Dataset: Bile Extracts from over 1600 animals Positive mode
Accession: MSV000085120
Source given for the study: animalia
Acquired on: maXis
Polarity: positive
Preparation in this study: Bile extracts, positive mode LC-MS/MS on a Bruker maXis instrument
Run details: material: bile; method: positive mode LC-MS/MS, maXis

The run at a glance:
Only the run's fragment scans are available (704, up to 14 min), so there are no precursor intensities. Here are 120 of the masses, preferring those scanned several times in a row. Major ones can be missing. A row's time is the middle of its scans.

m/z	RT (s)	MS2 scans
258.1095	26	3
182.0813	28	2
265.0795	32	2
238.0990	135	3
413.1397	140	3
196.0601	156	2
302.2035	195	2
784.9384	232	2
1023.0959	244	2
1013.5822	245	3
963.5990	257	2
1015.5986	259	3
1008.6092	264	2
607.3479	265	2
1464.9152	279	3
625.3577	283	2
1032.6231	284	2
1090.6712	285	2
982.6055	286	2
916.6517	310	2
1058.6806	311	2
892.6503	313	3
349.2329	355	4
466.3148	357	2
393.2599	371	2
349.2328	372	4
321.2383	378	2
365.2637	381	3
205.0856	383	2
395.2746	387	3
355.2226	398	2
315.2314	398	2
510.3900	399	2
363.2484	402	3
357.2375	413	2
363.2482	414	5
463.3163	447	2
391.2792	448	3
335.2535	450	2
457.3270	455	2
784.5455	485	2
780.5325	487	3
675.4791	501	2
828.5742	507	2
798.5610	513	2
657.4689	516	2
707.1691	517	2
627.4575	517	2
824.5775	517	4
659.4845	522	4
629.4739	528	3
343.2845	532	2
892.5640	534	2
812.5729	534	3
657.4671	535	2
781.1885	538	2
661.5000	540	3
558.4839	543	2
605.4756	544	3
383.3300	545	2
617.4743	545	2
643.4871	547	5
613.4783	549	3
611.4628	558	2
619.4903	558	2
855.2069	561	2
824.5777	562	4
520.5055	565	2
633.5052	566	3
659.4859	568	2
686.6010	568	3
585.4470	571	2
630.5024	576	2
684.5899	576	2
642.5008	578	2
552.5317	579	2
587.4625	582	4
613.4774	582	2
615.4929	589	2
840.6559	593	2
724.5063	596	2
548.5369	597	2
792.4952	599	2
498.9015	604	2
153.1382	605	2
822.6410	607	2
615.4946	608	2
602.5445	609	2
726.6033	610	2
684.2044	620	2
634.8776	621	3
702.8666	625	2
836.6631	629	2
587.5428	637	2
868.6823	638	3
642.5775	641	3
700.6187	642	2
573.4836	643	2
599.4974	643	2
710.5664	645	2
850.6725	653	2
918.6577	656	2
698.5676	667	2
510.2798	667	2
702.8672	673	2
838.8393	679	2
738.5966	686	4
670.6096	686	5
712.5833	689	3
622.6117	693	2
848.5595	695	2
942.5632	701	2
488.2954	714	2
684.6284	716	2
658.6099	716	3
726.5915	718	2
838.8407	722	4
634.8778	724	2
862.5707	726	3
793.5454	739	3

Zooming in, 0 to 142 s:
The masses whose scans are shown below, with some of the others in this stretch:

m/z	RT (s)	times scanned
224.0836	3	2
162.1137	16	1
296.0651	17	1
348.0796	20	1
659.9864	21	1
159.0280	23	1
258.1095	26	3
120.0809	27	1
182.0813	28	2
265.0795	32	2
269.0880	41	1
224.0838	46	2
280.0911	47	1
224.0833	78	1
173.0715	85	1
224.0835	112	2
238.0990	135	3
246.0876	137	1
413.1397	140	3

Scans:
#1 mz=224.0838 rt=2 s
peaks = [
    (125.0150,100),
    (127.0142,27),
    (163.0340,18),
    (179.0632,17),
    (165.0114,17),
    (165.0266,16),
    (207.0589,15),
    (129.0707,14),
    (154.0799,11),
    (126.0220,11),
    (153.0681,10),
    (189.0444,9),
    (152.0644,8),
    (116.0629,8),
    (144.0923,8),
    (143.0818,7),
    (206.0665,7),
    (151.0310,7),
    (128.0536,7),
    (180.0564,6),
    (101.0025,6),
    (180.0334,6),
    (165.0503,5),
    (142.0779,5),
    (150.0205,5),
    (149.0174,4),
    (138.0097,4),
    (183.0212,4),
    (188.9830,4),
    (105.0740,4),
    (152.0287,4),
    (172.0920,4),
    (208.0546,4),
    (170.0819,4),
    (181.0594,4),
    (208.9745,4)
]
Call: Composition C12H15ClNO+; not identified further. Confidence 1.00.
Annotated peaks: 207.0589 C12H12ClO+ (NH3 lost); 180.0564 C10H11ClN+ (C2H4O lost); 179.0632 C11H12Cl+ (CH3NO lost); 165.0114 C9H6ClO+ (C3H9N lost); 151.0310 C9H8Cl+ (C3H7NO lost); 138.0097 C7H5ClN+ (C5H10O lost); 129.0707 C10H9+ (C2H6ClNO lost); 125.0150 C7H6Cl+ (C5H9NO lost)

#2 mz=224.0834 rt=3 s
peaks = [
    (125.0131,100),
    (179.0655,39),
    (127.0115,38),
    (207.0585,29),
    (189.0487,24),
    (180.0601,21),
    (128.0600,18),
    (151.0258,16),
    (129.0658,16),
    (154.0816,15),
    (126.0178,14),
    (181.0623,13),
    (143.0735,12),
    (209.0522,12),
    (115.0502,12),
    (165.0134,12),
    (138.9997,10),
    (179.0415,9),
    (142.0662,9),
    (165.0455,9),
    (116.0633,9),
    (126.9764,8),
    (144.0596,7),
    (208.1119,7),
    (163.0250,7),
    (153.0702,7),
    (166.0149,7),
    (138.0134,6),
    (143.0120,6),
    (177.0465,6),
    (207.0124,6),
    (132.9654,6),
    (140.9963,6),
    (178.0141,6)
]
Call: Composition C12H15ClNO+; not identified further. A better scan would help confirm this. Some main peaks are unassigned, so the spectrum may be mixed.

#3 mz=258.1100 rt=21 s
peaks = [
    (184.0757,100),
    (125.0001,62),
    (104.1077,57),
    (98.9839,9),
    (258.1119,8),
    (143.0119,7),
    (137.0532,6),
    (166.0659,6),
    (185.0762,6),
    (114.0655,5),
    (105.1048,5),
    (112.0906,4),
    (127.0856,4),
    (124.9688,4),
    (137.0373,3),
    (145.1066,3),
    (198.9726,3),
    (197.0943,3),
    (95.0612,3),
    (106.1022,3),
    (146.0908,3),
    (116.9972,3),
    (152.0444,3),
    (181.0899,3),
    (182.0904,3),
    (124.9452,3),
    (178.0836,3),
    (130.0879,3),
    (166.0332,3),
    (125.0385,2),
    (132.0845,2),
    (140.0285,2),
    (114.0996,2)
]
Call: Composition C8H21NO6P+; not identified further. A better scan would help confirm this. Confidence 0.95.
Annotated peaks: 258.1119 C8H21NO6P+ (precursor); 125.0001 C2H6O4P+; 104.1077 C5H14NO+; 98.9839 H4O4P+

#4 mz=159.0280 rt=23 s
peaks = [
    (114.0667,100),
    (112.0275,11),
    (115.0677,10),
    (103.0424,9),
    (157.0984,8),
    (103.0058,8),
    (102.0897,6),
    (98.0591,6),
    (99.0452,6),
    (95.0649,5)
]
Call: Ion formula probably C5H4N4NaO+. Another ion of the same compound would help confirm this. Some main peaks are unassigned, so the spectrum may be mixed.

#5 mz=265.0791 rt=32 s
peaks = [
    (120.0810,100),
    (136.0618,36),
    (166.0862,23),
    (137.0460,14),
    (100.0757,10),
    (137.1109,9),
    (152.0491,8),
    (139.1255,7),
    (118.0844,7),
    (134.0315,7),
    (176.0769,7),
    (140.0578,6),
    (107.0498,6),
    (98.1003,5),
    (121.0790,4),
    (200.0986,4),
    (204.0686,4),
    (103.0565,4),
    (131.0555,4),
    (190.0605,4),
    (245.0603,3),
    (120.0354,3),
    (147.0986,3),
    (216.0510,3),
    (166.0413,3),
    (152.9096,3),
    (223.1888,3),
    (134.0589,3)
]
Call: Ion formula probably C10H14N2NaO5+. Another ion of the same compound would help confirm this. Confidence 0.80.
Annotated peaks: 166.0862 C9H12NO2+ (CH2NNaO3 lost); 136.0618 C4H10NO4+; 120.0810 C8H10N+; 107.0498 C7H7O+; 100.0757 C5H10NO+

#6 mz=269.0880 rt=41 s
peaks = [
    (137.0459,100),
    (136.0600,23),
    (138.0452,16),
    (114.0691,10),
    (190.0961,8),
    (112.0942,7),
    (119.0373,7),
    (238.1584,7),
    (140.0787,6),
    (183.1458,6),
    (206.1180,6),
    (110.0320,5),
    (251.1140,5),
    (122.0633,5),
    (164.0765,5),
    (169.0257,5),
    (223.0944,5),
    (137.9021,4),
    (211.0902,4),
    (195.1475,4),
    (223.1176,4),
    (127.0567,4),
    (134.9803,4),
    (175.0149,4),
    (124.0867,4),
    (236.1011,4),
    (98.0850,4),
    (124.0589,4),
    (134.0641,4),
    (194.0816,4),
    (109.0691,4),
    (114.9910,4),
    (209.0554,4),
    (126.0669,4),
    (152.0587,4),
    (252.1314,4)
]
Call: Ion C10H13N4O5+, likely [M+H]+ of C10H12N4O5; structure open. Confidence 0.92. Class: Purine nucleosides.
Structure candidates for C10H12N4O5 [M+H]+, most likely first: Allopurinol riboside, OCC1OC(n2ncc3c(O)ncnc32)C(O)C1O: 0.28; Inosine, O=c1nc[nH]c2c1ncn2C1OC(CO)C(O)C1O: 0.12; none of these: 0.60
Annotated peaks: 169.0257 C6H5N2O4+; 137.0459 C5H5N4O+; 136.0600 C4H10NO4+

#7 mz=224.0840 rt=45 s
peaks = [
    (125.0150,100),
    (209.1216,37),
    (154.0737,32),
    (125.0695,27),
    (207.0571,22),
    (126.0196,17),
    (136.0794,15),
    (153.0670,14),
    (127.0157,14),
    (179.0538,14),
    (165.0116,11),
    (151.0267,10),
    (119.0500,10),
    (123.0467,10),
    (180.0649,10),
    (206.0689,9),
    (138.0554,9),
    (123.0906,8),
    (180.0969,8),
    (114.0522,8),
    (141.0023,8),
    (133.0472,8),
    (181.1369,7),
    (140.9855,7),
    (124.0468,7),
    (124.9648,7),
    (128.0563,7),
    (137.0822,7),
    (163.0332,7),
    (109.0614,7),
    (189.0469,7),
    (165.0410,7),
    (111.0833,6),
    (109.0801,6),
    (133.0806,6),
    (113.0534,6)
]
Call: Ion formula probably C12H15ClNO+. Some main peaks are unassigned, so the spectrum may be mixed.

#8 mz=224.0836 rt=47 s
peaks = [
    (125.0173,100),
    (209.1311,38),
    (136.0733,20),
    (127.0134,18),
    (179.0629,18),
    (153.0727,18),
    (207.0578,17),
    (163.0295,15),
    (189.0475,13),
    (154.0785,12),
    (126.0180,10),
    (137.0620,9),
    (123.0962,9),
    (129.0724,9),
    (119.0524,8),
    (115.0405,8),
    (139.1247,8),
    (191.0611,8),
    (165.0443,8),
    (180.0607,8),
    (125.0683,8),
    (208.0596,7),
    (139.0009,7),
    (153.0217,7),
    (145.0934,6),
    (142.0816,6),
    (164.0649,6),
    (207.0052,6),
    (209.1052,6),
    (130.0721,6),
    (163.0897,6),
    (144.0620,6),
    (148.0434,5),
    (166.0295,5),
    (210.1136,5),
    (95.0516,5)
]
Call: Ion formula probably C12H15ClNO+. Some main peaks are unassigned, so the spectrum may be mixed.

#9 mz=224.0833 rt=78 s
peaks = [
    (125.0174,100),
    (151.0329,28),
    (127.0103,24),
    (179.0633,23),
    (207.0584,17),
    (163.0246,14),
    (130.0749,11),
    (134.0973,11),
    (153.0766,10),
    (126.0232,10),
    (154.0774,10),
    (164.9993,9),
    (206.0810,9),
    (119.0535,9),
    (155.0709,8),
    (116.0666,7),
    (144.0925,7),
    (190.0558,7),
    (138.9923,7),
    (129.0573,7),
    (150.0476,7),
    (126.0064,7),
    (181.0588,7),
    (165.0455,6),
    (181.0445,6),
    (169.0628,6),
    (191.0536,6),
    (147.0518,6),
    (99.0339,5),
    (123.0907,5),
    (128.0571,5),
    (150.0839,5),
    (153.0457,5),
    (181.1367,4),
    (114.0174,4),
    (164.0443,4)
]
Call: Composition C12H15ClNO+; not identified further. Some main peaks are unassigned, so the spectrum may be mixed.

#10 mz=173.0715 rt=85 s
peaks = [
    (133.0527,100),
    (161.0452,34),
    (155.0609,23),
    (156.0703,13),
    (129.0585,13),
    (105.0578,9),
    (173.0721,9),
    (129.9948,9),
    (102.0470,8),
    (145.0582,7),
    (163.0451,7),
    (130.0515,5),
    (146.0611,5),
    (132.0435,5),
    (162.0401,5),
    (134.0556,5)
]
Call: Reads as calcium adduct ion (CaC6H15NO2+). Confidence 0.64.

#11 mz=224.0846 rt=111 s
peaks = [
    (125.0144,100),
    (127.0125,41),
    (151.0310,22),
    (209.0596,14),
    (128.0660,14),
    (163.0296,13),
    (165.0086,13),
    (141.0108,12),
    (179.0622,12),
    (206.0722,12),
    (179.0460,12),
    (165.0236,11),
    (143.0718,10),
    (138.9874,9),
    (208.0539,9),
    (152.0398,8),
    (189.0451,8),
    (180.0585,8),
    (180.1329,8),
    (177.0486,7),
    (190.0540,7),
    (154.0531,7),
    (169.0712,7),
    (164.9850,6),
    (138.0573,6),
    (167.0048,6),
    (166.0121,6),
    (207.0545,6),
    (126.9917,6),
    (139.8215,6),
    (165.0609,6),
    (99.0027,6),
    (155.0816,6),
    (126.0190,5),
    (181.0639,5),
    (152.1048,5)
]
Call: Tentatively Norketamine, NC1(c2ccccc2Cl)CCCCC1=O (C12H14ClNO, [M+H]+). Confidence 0.58. Class: Benzene and substituted derivatives.
Structure candidates for C12H14ClNO [M+H]+, most likely first: Norketamine, NC1(c2ccccc2Cl)CCCCC1=O: 0.58; none of these: 0.42
Annotated peaks: 208.0539 C11H11ClNO+ (CH4 lost); 206.0722 C12H13ClN+ (H2O lost); 189.0451 C12H10Cl+ (H2O + NH3 lost); 180.0585 C10H11ClN+ (C2H4O lost); 179.0622 C11H12Cl+ (CH3NO lost); 163.0296 C10H8Cl+ (C2H7NO lost); 151.0310 C9H8Cl+ (C3H7NO lost); 141.0108 C7H6ClO+ (C5H9N lost); 125.0144 C7H6Cl+ (C5H9NO lost)

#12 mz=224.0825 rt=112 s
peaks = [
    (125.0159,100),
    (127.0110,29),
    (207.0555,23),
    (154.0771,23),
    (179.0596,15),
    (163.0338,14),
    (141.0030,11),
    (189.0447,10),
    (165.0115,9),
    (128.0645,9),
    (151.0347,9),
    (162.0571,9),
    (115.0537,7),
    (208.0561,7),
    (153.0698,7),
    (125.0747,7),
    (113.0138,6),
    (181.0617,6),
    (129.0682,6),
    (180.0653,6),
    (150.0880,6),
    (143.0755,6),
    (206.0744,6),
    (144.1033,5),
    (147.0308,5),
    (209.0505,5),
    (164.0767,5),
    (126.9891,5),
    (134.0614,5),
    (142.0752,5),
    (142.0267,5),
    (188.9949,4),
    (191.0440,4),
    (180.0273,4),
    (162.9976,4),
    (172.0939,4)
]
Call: Ion formula probably C12H15ClNO+. A better scan would help confirm this. Confidence 0.83.
Annotated peaks: 207.0555 C12H12ClO+ (NH3 lost); 206.0744 C12H13ClN+ (H2O lost); 165.0115 C9H6ClO+ (C3H9N lost); 134.0614 C8H8NO+ (C4H7Cl lost); 125.0159 C7H6Cl+ (C5H9NO lost); 115.0537 C9H7+

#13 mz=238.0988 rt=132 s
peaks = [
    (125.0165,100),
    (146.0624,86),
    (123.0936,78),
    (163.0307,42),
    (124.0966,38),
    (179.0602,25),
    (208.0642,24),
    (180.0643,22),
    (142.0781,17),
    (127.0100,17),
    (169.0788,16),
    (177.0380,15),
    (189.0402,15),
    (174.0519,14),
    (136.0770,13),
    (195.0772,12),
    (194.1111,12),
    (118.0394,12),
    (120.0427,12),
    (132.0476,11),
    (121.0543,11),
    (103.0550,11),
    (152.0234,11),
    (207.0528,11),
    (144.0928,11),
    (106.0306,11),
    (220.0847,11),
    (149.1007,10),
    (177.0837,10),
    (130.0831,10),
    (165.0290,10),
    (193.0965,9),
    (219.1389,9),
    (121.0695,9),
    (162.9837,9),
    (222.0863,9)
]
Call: Tentatively Ketamine, CNC1(c2ccccc2Cl)CCCCC1=O (C13H16ClNO, [M+H]+).

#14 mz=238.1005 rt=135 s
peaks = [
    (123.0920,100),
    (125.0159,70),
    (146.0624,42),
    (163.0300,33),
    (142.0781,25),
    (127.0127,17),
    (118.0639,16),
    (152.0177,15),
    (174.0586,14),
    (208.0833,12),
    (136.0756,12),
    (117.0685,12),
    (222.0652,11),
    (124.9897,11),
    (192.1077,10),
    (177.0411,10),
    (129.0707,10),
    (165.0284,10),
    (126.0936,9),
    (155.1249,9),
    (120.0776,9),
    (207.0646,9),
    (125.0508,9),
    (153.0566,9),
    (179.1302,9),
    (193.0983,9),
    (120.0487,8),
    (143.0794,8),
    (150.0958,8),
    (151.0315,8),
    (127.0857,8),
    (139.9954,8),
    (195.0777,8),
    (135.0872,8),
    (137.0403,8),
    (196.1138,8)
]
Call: Ion formula probably C13H17ClNO+. A better scan would help confirm this.

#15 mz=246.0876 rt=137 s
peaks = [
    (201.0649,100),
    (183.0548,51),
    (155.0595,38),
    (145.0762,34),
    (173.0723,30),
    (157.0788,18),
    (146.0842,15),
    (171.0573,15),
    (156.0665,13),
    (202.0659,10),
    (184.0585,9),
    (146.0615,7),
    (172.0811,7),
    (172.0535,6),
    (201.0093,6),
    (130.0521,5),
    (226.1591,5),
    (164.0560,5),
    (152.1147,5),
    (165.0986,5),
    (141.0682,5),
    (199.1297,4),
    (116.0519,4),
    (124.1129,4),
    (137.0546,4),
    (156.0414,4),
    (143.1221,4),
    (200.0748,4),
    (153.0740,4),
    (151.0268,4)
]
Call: Ion C12H12N3O3+, likely [M+H]+ of C12H11N3O3; structure open. A better scan would help confirm this. Confidence 0.84.
Structure candidates for C12H11N3O3 [M+H]+, most likely first: O=CNC(Cc1cnc2ccccc2n1)C(=O)O (in silico): 0.10; none of these: 0.90
Annotated peaks: 201.0649 C11H9N2O2+ (CH3NO lost); 183.0548 C11H7N2O+ (CH5NO2 lost); 173.0723 C10H9N2O+ (C2H3NO2 lost); 156.0414 C5H6N3O3+ (C7H6 lost); 155.0595 C10H7N2+ (C2H5NO3 lost); 145.0762 C9H9N2+

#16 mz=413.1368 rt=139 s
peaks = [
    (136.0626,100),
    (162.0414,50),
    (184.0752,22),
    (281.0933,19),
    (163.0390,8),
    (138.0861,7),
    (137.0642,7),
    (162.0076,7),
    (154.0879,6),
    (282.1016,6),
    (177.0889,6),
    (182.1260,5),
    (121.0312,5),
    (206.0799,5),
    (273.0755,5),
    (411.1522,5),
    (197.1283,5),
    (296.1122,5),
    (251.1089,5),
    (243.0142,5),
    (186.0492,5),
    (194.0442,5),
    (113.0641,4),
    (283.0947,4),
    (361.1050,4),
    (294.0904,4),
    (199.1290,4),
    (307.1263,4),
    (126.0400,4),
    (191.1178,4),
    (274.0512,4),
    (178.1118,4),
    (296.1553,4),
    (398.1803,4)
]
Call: Tentatively N6-Threonylcarbamoyladenosine, CC(O)C(NC(=O)Nc1ncnc2c1ncn2C1OC(CO)C(O)C1O)C(=O)O (C15H20N6O8, [M+H]+). Confidence 0.53.
Structure candidates for C15H20N6O8 [M+H]+, most likely first: N6-Threonylcarbamoyladenosine, CC(O)C(NC(=O)Nc1ncnc2c1ncn2C1OC(CO)C(O)C1O)C(=O)O: 0.53; none of these: 0.47
Annotated peaks: 251.1089 C6H15N6O5+; 243.0142 C9H7O8+; 199.1290 C7H15N6O+; 197.1283 C10H17N2O2+; 194.0442 C9H8NO4+; 191.1178 C11H15N2O+; 184.0752 C12H10NO+; 177.0889 C7H9N6+; 163.0390 C9H7O3+; 162.0414 C6H4N5O+; 136.0626 C5H6N5+

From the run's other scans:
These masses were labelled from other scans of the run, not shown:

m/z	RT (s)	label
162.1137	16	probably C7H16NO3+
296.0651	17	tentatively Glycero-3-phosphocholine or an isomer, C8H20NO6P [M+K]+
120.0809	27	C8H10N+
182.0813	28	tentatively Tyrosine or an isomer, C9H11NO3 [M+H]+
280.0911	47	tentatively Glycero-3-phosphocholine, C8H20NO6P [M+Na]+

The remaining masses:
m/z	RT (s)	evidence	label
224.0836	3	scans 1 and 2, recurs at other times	C12H15ClNO+ (perhaps background, or a peak's tail)
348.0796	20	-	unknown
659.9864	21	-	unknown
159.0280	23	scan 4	tentatively C5H4N4NaO+ (the spectrum may be mixed)
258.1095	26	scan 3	probably C8H21NO6P+
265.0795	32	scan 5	tentatively C10H14N2NaO5+
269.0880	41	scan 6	probably C10H12N4O5 [M+H]+
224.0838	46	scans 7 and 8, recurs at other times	tentatively C12H15ClNO+ (the spectrum may be mixed) (perhaps background, or a peak's tail)
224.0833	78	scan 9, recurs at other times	probably C12H15ClNO+ (the spectrum may be mixed) (perhaps background, or a peak's tail)
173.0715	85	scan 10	probably a calcium adduct ion
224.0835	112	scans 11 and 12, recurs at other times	tentatively Norketamine, C12H14ClNO [M+H]+ (perhaps background, or a peak's tail)
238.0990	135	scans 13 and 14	tentatively Ketamine, C13H16ClNO [M+H]+
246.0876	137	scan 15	probably C12H11N3O3 [M+H]+
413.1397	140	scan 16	tentatively N6-Threonylcarbamoyladenosine, C15H20N6O8 [M+H]+